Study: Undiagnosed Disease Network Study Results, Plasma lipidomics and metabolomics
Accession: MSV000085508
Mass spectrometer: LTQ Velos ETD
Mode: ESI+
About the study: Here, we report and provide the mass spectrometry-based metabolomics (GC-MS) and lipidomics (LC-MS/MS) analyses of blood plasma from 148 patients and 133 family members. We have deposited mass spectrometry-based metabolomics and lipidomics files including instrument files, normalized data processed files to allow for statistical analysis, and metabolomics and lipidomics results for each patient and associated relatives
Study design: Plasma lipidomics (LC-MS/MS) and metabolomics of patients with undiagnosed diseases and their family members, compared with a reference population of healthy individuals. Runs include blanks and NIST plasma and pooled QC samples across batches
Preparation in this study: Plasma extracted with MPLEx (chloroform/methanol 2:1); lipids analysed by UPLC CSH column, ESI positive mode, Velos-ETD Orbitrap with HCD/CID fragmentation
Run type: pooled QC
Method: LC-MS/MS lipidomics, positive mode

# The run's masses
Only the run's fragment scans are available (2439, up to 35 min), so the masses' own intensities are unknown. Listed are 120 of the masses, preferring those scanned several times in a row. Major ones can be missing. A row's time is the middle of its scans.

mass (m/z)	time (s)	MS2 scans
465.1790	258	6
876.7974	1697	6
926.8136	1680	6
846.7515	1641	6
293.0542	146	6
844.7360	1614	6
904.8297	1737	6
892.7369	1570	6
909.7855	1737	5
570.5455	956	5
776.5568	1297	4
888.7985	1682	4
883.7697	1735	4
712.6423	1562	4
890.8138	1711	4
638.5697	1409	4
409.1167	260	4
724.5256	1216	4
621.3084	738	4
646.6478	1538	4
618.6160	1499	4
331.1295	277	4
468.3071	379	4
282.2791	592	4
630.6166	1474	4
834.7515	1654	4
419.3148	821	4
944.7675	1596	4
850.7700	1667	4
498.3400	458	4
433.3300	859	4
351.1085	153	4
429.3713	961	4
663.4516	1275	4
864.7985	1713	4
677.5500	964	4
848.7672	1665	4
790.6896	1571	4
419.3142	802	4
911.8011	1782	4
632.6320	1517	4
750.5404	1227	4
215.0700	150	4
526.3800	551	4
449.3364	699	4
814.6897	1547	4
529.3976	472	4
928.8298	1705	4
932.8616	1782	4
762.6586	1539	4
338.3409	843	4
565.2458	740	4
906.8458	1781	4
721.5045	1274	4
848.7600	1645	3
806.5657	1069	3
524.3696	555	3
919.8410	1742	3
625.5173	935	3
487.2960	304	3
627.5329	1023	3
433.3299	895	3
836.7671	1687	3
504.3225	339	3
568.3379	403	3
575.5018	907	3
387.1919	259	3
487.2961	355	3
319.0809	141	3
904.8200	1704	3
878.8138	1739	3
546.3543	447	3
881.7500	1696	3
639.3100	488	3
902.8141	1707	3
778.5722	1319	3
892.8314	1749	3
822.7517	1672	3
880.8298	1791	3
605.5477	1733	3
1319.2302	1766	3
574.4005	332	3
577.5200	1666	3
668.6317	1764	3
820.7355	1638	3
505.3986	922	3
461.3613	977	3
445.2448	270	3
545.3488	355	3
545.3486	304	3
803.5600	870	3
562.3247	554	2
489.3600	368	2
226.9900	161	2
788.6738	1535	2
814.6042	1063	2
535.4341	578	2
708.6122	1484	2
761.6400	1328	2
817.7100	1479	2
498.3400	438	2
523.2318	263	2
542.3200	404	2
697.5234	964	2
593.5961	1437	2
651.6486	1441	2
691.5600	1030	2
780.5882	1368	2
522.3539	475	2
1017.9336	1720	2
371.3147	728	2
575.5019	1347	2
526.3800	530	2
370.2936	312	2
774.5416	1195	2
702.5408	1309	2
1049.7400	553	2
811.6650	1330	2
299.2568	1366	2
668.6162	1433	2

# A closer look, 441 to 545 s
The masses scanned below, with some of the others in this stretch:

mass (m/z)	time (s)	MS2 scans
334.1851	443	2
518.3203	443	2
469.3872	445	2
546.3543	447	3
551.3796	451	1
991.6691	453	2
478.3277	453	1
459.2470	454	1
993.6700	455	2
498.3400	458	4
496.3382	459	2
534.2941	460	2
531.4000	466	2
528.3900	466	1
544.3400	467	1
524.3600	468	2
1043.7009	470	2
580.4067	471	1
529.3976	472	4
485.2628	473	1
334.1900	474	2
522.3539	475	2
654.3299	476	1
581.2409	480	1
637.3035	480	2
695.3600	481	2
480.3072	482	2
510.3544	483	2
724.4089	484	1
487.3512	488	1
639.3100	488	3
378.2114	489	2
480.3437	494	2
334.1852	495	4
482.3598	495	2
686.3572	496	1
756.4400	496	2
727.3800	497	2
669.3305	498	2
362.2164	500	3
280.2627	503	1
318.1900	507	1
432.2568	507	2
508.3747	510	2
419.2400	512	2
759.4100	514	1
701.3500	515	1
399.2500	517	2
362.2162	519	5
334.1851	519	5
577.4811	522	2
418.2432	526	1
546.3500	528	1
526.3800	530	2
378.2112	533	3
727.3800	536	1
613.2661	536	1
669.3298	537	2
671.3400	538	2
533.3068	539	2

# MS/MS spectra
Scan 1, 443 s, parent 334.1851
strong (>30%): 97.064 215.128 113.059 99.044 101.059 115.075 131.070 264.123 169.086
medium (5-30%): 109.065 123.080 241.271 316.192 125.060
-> Ion formula C15H28NO7+; adduct and structure open. A better scan would help confirm this.
Assigned peaks:
97.064 C6H9O+
99.044 C5H7O2+
101.059 C5H9O2+
109.065 C7H9O+
113.059 C6H9O2+
115.075 C6H11O2+
123.080 C8H11O+
125.060 C7H9O2+
131.070 C6H11O3+
169.086 C9H13O3+
215.128 C11H19O4+
264.123 C14H18NO4+

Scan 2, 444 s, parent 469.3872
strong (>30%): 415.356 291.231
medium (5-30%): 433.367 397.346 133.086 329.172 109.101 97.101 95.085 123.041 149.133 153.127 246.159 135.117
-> Ion formula probably C28H53O5+.
Assigned peaks:
95.085 C7H11+
97.101 C7H13+
109.101 C8H13+
135.117 C10H15+
149.133 C11H17+
153.127 C10H17O+
397.346 C28H45O+
415.356 C28H47O2+ (loss of 3 H2O)
433.367 C28H49O3+ (loss of 2 H2O)

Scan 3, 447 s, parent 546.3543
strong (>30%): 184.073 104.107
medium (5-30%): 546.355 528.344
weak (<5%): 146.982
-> Probably LPC 20:3, C28H52NO7P, as [M+H]+.
Assigned peaks:
104.107 C5H14NO+
184.073 C5H15NO4P+
528.344 C28H51NO6P+ (loss of H2O)
546.355 C28H53NO7P+ precursor

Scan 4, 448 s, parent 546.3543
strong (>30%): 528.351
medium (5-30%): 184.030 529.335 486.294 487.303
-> Ion formula C28H53NO7P+; adduct and structure open. A better scan would help confirm this.

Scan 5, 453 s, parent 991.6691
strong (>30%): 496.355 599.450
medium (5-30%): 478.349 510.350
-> Ion formula C48H101N2O14P2+; adduct and structure open. A better scan would help confirm this.
Assigned peaks:
599.450 C34H63O8+

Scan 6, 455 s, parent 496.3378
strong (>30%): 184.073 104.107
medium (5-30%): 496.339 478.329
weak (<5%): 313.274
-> Fragments are those of a lysophosphatidylcholine. Mass fits LPC 16:0, C24H50NO7P, as [M+H]+. The spectrum gives chain length, not branching or attachment site.
Assigned peaks:
104.107 C5H14NO+
184.073 C5H15NO4P+
478.329 C24H49NO6P+ (loss of H2O)
496.339 C24H51NO7P+ precursor

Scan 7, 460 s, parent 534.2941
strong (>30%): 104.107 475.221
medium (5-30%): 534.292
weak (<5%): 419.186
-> Comes out with scan 6, and the two masses fit one molecule, C24H50NO7P, as [M+H]+ there and [M+K]+ here. Tentatively the lipid LPC 16:0 (C24H50NO7P, [M+K]+).
Assigned peaks:
104.107 C5H14NO+
475.221 C21H41KO7P+ (loss of C3H9N)
534.292 C24H50KNO7P+ precursor

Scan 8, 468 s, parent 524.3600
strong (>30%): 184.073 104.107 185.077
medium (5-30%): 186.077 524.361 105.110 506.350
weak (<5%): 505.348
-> Ion formula C26H53NO7P+; adduct and structure open. Class: Glycerophospholipids. What was isolated is the M+2 isotope of that ion.

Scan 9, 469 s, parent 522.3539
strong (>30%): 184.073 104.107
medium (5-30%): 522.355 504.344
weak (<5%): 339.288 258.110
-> Lipid: LPC 18:1 (C26H52NO7P, [M+H]+). Double-bond position and branching are not determined.
Assigned peaks:
104.107 C5H14NO+
184.073 C5H15NO4P+
504.344 C26H51NO6P+ (loss of H2O)
522.355 C26H53NO7P+ precursor

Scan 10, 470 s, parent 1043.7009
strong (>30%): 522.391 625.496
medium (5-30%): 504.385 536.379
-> Comes out with scan 9, and together they fit one molecule, C26H52NO7P, as [M+H]+ there and [2M+H]+ here. The ion is then C52H105N2O14P2+.

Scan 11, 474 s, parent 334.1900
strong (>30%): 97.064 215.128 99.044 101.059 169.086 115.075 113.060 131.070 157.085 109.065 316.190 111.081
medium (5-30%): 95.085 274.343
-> Low-mass fragments fit 131.070 C6H11O3+, 115.075 C6H11O2+, 113.060 C6H9O2+, 111.081 C7H11O+, 109.065 C7H9O+, 101.059 C5H9O2+, 99.044 C5H7O2+, 95.085 C7H11+. Formula: undetermined. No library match.

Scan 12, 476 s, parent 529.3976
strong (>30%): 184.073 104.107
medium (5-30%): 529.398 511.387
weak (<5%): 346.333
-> Precursor loses H2O to 511.387. Formula candidates: C32H53N2O4+, score 0.81; C25H58N2O7P+, score 0.16. The first would be C32H52N2O4 as [M+H]+. If C32H53N2O4+: fragment formulas: 511.387 C32H51N2O3+, 104.107 C5H14NO+. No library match.

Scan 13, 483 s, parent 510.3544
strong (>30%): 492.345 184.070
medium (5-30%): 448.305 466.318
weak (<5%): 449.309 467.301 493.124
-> Ion formula probably C25H53NO7P+.
Assigned peaks:
492.345 C25H51NO6P+ (loss of H2O)

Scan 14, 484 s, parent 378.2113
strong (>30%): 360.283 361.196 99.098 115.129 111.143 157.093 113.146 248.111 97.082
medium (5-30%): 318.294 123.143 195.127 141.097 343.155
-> Ion formula probably C17H32NO8+. A better scan would help confirm this.

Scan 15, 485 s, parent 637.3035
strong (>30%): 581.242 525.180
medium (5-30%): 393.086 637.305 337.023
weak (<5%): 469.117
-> Ion formula probably C33H51O8P2+. This ion alone may not settle the call.
Assigned peaks:
337.023 C11H15O8P2+
393.086 C15H23O8P2+
469.117 C21H27O8P2+
525.180 C25H35O8P2+
581.242 C29H43O8P2+ (loss of C4H8)
637.305 C33H51O8P2+ precursor

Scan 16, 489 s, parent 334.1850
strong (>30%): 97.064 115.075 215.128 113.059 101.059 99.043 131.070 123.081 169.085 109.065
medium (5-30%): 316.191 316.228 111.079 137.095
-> Ion formula probably C15H28NO7+. The call may need more than this one scan.
Assigned peaks:
97.064 C6H9O+
99.043 C5H7O2+
101.059 C5H9O2+
109.065 C7H9O+
111.079 C7H11O+
113.059 C6H9O2+
115.075 C6H11O2+
123.081 C8H11O+
131.070 C6H11O3+
137.095 C9H13O+
169.085 C9H13O3+
215.128 C11H19O4+

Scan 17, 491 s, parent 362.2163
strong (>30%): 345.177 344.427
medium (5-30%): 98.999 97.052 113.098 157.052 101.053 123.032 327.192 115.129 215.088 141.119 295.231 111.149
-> Ion formula C17H32NO7+; adduct and structure open. A better scan would help confirm this.

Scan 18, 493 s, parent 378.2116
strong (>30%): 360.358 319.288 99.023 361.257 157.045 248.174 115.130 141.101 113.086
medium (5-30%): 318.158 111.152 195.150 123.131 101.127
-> Ion formula probably C17H32NO8+. A better scan would help confirm this.

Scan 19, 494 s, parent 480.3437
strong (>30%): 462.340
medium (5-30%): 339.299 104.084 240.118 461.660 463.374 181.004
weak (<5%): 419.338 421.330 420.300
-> Ion formula C24H51NO6P+; adduct and structure open. A better scan would help confirm this.

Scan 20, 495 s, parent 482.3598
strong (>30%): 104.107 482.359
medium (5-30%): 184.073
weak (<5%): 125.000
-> Probably LPC O-16:0, C24H52NO6P, as [M+H]+.
Assigned peaks:
104.107 C5H14NO+
184.073 C5H15NO4P+
482.359 C24H53NO6P+ precursor

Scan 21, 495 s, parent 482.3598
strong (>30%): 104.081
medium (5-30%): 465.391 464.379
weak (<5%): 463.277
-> Ion formula C24H53NO6P+; adduct and structure open. A better scan would help confirm this. Much of the strong signal is not assigned to this ion.

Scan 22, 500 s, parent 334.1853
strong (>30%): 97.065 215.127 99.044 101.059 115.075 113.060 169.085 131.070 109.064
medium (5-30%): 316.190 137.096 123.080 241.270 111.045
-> Ion formula probably C15H28NO7+. The call may need more than this one scan.
Assigned peaks:
97.065 C6H9O+
99.044 C5H7O2+
101.059 C5H9O2+
109.064 C7H9O+
111.045 C6H7O2+
113.060 C6H9O2+
115.075 C6H11O2+
123.080 C8H11O+
131.070 C6H11O3+
137.096 C9H13O+
169.085 C9H13O3+
215.127 C11H19O4+

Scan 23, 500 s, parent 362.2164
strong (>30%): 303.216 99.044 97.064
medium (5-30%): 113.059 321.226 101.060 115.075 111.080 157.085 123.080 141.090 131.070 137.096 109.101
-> C17H32NO7+; most likely C17H28O7 as [M+NH4]+. No structure assigned. A better scan would help confirm this.
Assigned peaks:
97.064 C6H9O+
99.044 C5H7O2+
101.060 C5H9O2+
109.101 C8H13+
111.080 C7H11O+
113.059 C6H9O2+
115.075 C6H11O2+
123.080 C8H11O+
131.070 C6H11O3+
137.096 C9H13O+
141.090 C8H13O2+
157.085 C8H13O3+
303.216 C16H31O5+ (loss of CHNO2)

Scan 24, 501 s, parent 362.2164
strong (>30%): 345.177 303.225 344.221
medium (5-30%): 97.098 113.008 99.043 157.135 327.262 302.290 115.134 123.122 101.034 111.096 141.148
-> Ion formula C17H32NO7+; adduct and structure open. A better scan would help confirm this.

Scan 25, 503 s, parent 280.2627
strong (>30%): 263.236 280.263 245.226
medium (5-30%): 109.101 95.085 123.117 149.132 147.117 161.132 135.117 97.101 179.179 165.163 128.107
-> Probably FA 18:2 amide, C18H33NO, as [M+H]+.
Assigned peaks:
95.085 C7H11+
97.101 C7H13+
109.101 C8H13+
123.117 C9H15+
128.107 C7H14NO+
135.117 C10H15+
147.117 C11H15+
149.132 C11H17+
165.163 C12H21+
179.179 C13H23+
245.226 C18H29+ (loss of H2O + NH3)
263.236 C18H31O+ (loss of NH3)
280.263 C18H34NO+ precursor

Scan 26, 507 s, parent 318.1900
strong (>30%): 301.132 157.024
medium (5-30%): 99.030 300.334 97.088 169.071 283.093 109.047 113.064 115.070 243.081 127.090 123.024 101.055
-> Ion formula C15H28NO6+; adduct and structure open. A better scan would help confirm this. Much of the strong signal is not assigned to this ion.

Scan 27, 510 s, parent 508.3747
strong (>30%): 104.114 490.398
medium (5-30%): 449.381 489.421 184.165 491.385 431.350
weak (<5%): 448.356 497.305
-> Ion formula probably C26H55NO6P+.

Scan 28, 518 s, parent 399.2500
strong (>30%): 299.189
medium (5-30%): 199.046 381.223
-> Ion formula C18H40O7P+; adduct and structure open. A better scan would help confirm this. Much of the strong signal is not assigned to this ion.

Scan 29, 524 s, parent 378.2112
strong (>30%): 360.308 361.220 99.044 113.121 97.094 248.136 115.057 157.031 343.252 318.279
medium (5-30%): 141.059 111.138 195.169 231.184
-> Low-mass fragments fit 99.044 C5H7O2+. Formula: undetermined. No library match.

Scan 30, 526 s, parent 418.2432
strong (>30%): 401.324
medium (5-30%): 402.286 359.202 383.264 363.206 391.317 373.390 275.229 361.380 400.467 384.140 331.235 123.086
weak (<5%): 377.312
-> Ion formula probably C20H36NO8+. A better scan would help confirm this. Much of the strong signal is not assigned to this ion.

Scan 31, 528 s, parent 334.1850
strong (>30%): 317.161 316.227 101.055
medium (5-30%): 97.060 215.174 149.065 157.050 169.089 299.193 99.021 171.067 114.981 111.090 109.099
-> Ion formula C15H28NO7+; adduct and structure open. A better scan would help confirm this.

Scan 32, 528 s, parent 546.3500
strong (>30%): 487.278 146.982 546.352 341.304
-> Probably LPC 18:0, C26H54NO7P, as [M+Na]+.
Assigned peaks:
146.982 C2H5NaO4P+
341.304 C21H41O3+
487.278 C23H45NaO7P+ (loss of C3H9N)
546.352 C26H54NNaO7P+ precursor

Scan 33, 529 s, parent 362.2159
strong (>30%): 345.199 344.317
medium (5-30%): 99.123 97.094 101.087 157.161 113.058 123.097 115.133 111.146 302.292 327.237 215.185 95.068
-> Ion formula C17H32NO7+; adduct and structure open. A better scan would help confirm this.

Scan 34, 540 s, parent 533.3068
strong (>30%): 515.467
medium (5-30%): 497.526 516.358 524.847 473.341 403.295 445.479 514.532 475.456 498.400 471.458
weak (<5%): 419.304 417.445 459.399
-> Ion formula probably C30H45O8+. A better scan would help confirm this.

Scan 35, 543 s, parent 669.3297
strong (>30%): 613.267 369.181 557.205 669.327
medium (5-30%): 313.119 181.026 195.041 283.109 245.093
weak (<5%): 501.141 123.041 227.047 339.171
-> Precursor loses C4H8 to 613.267. Formula candidates: C41H46N2NaO5+, score 0.10. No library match.

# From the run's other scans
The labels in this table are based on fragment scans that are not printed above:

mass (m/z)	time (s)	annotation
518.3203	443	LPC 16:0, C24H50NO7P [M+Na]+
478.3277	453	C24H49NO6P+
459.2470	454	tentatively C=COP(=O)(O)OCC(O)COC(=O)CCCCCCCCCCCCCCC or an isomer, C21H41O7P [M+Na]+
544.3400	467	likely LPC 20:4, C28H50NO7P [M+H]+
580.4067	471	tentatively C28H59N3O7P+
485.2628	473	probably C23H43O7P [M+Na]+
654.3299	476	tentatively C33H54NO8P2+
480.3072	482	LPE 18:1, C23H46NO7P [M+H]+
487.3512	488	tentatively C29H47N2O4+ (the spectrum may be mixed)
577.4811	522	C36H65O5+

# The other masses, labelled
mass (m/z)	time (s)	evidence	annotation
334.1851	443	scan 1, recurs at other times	probably C15H28NO7+ (perhaps background, or a peak's tail)
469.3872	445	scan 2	tentatively C28H53O5+
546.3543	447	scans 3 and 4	likely LPC 20:3, C28H52NO7P [M+H]+
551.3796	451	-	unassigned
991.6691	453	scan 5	probably C48H101N2O14P2+
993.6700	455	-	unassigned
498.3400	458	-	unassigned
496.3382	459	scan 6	LPC 16:0, C24H50NO7P [M+H]+
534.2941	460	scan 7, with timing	probably [M+K]+ of the molecule that gives 496.3382 (LPC 16:0)
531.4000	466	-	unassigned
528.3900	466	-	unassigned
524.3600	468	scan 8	perhaps an isotope peak of C26H53NO7P+
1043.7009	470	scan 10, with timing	probably [2M+H]+ of the molecule that gives 522.3539 (LPC 18:1)
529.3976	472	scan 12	unassigned
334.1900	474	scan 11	unassigned
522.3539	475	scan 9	LPC 18:1, C26H52NO7P [M+H]+
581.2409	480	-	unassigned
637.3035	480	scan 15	tentatively C33H51O8P2+
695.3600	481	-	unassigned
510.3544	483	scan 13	tentatively C25H53NO7P+
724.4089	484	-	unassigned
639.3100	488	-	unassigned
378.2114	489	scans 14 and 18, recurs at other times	tentatively C17H32NO8+ (perhaps background, or a peak's tail)
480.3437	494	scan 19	probably C24H51NO6P+
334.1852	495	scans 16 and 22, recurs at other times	tentatively C15H28NO7+ (perhaps background, or a peak's tail)
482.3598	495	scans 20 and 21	likely LPC O-16:0, C24H52NO6P [M+H]+
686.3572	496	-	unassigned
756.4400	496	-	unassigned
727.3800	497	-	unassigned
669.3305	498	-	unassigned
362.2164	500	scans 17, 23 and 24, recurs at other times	probably C17H28O7 [M+NH4]+ (perhaps background, or a peak's tail)
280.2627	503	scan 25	likely FA 18:2 amide, C18H33NO [M+H]+
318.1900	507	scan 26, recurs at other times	probably C15H28NO6+ (the spectrum may be mixed) (perhaps background, or a peak's tail)
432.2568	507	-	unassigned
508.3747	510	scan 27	tentatively C26H55NO6P+
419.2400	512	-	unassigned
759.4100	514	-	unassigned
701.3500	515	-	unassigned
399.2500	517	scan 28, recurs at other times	probably C18H40O7P+ (the spectrum may be mixed) (perhaps background, or a peak's tail)
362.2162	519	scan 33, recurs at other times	probably C17H32NO7+ (perhaps background, or a peak's tail)
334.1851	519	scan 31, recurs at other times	probably C15H28NO7+ (perhaps background, or a peak's tail)
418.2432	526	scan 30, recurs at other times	tentatively C20H36NO8+ (the spectrum may be mixed) (perhaps background, or a peak's tail)
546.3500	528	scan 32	likely LPC 18:0, C26H54NO7P [M+Na]+
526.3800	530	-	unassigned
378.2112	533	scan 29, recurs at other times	unassigned (perhaps background, or a peak's tail)
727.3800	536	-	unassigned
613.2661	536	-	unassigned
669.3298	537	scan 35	unassigned
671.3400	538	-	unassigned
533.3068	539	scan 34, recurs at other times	tentatively C30H45O8+ (perhaps background, or a peak's tail)

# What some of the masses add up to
- At 459 s, 2 masses probably come from one molecule, LPC 16:0 (C24H50NO7P): 496.3382 [M+H]+ and 534.2941 [M+K]+.
- At 475 s, 2 masses probably come from one molecule, LPC 18:1 (C26H52NO7P): 522.3539 [M+H]+ and 1043.7009 [2M+H]+.